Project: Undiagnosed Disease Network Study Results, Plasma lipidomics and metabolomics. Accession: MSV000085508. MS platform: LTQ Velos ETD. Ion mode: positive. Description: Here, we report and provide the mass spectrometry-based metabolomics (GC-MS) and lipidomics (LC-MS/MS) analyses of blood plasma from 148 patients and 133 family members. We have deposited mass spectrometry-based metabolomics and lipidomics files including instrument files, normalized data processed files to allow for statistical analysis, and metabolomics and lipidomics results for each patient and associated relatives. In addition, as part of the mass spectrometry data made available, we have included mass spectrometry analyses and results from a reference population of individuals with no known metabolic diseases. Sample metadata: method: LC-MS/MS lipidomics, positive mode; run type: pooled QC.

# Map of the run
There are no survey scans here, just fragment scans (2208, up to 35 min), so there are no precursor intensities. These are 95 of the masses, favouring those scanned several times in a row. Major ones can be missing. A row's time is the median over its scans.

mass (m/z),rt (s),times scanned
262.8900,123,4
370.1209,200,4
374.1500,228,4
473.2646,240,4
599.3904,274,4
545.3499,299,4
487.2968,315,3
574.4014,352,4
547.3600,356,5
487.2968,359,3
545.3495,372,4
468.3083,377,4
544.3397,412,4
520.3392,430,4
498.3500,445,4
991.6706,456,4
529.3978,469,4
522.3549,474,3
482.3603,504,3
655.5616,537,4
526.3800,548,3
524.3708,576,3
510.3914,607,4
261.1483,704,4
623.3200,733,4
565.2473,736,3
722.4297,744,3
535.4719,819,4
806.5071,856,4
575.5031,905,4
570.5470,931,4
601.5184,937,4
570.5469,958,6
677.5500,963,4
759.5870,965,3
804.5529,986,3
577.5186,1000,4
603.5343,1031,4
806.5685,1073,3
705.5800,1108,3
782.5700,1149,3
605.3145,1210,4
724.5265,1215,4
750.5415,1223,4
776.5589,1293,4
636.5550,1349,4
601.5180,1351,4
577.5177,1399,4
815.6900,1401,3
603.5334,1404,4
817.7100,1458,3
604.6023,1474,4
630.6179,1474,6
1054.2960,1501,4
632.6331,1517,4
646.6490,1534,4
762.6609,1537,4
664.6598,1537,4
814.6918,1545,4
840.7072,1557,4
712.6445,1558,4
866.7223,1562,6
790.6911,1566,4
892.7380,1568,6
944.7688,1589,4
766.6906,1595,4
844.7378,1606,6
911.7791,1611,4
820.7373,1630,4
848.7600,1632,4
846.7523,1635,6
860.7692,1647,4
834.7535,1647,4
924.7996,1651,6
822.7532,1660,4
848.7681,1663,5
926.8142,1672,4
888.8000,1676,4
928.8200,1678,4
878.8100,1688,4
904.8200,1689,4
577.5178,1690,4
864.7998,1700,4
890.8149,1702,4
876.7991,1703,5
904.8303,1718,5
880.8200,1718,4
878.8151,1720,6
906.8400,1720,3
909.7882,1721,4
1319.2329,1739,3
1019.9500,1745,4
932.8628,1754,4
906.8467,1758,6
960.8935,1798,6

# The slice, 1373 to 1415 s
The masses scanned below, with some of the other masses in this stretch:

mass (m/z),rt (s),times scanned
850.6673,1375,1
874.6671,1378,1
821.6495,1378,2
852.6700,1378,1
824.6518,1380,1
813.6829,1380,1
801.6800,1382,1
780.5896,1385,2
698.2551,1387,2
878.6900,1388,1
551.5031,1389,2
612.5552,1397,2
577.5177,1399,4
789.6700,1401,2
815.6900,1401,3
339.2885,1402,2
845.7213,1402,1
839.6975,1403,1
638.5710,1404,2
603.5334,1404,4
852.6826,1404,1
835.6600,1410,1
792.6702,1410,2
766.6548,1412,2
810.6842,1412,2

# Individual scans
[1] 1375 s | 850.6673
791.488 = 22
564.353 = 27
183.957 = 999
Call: Best ion formula, uncertain: C50H93NO7P+. This scan alone may not settle the call.

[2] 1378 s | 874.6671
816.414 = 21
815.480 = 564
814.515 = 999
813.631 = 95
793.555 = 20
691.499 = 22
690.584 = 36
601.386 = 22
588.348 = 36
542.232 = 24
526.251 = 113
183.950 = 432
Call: Best ion formula, uncertain: C52H93NO7P+. This scan alone may not settle the call. Much of the strong signal is not assigned to this ion.

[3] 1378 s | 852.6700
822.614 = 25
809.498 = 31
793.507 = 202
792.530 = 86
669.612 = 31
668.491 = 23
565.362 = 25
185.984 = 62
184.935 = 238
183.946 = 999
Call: Best ion formula, uncertain: C50H93NO7P+. The selected precursor is its M+2 isotope peak.

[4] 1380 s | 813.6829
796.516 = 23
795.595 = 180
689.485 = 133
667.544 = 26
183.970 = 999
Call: Best ion formula, uncertain: C47H94N2O6P+. This scan alone may not settle the call. Much of the strong signal is not assigned to this ion.

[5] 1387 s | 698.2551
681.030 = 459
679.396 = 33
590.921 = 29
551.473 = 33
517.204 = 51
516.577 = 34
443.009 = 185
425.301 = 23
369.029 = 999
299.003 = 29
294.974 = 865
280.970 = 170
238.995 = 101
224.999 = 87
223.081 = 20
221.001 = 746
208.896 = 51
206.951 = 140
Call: Reads as siloxane background ion. This scan alone may not settle the call. (p = 0.93)

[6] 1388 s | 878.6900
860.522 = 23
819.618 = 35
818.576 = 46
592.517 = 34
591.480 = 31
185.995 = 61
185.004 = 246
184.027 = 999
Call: Best ion formula, uncertain: C52H95NO7P+. The selected precursor is its M+2 isotope peak.

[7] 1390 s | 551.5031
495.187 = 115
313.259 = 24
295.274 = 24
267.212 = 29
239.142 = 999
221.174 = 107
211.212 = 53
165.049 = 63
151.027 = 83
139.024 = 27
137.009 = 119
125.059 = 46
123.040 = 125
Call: Ion formula C35H67O4+; adduct and structure open. This scan alone may not settle the call.

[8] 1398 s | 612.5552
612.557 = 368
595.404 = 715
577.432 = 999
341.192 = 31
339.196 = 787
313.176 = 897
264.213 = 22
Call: Best ion formula, uncertain: C37H74NO5+. This scan alone may not settle the call. Much of the strong signal is not assigned to this ion.

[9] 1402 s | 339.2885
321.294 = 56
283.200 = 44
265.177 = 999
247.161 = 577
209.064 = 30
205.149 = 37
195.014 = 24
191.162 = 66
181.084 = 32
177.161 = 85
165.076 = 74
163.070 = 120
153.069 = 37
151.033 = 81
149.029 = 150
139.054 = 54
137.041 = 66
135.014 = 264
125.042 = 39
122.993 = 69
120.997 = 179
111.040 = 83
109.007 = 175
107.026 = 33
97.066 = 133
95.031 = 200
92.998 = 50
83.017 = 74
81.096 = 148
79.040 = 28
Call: Ion formula C21H39O3+; adduct and structure open. This scan alone may not settle the call. Much of the strong signal is not assigned to this ion.

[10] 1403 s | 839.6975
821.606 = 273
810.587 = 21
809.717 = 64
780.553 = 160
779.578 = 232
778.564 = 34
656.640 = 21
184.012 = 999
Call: Best ion formula, uncertain: C49H96N2O6P+. This scan alone may not settle the call.

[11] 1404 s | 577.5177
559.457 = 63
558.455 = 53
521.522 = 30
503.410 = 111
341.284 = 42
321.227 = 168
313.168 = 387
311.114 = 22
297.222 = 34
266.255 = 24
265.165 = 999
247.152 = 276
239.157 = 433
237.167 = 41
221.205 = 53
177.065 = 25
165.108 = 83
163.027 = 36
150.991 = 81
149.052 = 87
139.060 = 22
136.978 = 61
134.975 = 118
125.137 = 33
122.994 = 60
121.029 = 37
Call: Ion formula C37H69O4+; adduct and structure open. This scan alone may not settle the call. Much of the strong signal is not assigned to this ion.

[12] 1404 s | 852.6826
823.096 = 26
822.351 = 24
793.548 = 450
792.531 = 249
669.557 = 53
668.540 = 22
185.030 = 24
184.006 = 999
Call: Best ion formula, uncertain: C50H95NO7P+. This scan alone may not settle the call.

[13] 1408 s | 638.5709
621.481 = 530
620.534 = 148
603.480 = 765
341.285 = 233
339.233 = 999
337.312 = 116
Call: Best ion formula, uncertain: C39H76NO5+.

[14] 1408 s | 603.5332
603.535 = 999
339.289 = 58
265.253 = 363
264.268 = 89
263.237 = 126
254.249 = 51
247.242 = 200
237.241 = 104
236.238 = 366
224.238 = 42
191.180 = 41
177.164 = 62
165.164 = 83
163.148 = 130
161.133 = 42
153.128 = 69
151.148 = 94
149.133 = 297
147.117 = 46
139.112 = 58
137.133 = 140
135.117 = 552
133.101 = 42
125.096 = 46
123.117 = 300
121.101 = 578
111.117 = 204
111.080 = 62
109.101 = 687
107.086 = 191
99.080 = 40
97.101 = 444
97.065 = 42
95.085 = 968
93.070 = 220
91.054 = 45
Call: C39H71O4+; most likely C39H72O5 as [M+H-H2O]+. No structure assigned. (p = 0.87). Likely class: Glycerolipids.
Peak formulas, by exact mass: 603.535 C39H71O4+ (precursor); 339.289 C21H39O3+; 265.253 C18H33O+; 263.237 C18H31O+; 247.242 C18H31+; 191.180 C14H23+; 177.164 C13H21+; 165.164 C12H21+; 163.148 C12H19+; 161.133 C12H17+; 153.128 C10H17O+; 151.148 C11H19+; 149.133 C11H17+; 147.117 C11H15+; 139.112 C9H15O+; 137.133 C10H17+; 135.117 C10H15+; 133.101 C10H13+; 125.096 C8H13O+; 123.117 C9H15+; 121.101 C9H13+; 111.117 C8H15+; 111.080 C7H11O+; 109.101 C8H13+; 107.086 C8H11+; 99.080 C6H11O+; 97.101 C7H13+; 97.065 C6H9O+; 95.085 C7H11+; 93.070 C7H9+; 91.054 C7H7+

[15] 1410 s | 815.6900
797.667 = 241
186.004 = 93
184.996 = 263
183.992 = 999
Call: Tentatively the lipid SM 42:2;O2 (C47H93N2O6P, [M+H]+). The selected precursor is its M+2 isotope peak. (p = 0.52)

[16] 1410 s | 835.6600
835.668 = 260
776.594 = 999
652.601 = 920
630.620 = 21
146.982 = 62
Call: Lipid SM 42:2;O2 (C47H93N2O6P, [M+Na]+); chains and positions are not fixed. (p = 0.94).
Peak formulas, by exact mass: 835.668 C47H93N2NaO6P+ (precursor); 776.594 C44H84NNaO6P+; 146.982 C2H5NaO4P+

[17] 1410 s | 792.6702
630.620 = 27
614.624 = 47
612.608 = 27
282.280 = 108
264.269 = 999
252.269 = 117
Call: Likely the lipid HexCer 42:2;O2 (C48H91NO8, [M+H-H2O]+). (p = 0.82).
Peak formulas, by exact mass: 614.624 C42H80NO+; 282.280 C18H36NO+; 264.269 C18H34N+; 252.269 C17H34N+

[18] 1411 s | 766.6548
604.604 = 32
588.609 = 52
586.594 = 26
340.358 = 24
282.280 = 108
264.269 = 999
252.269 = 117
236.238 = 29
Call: C46H88NO7+; most likely C46H89NO8 as [M+H-H2O]+. No structure assigned. (p = 0.99). Likely class: Sphingolipids.
Peak formulas, by exact mass: 588.609 C40H78NO+; 282.280 C18H36NO+; 264.269 C18H34N+; 252.269 C17H34N+

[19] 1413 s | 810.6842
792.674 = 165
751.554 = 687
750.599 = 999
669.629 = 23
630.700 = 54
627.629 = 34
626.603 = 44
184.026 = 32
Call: Best ion formula, uncertain: C48H92NO8+. This scan alone may not settle the call. (p = 0.69).
Peak formulas, by exact mass: 792.674 C48H90NO7+; 750.599 C45H82O8+•

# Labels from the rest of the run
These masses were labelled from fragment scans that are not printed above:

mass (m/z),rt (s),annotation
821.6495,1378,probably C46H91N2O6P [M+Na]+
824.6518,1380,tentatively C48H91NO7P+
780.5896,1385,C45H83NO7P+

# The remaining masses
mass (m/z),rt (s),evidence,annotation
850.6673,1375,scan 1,tentatively C50H93NO7P+
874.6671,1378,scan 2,tentatively C52H93NO7P+ (the spectrum may be mixed)
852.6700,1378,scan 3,perhaps an isotope peak of C50H93NO7P+
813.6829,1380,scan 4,tentatively C47H94N2O6P+ (the spectrum may be mixed)
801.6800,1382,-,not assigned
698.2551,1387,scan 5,probably a siloxane background ion
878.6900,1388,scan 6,perhaps an isotope peak of C52H95NO7P+
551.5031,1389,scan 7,probably C35H67O4+
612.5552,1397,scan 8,tentatively C37H74NO5+ (the spectrum may be mixed)
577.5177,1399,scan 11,probably C37H69O4+ (the spectrum may be mixed)
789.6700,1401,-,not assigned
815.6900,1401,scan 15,perhaps an isotope peak of C47H94N2O6P+
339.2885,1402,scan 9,probably C21H39O3+ (the spectrum may be mixed)
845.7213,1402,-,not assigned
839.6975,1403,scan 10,tentatively C49H96N2O6P+
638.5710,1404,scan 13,tentatively C39H76NO5+
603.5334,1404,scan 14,probably C39H72O5 [M+H-H2O]+
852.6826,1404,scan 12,tentatively C50H95NO7P+
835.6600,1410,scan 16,"SM 42:2;O2, C47H93N2O6P [M+Na]+"
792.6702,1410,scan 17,"likely HexCer 42:2;O2, C48H91NO8 [M+H-H2O]+"
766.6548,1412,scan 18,probably C46H89NO8 [M+H-H2O]+
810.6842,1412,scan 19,tentatively C48H92NO8+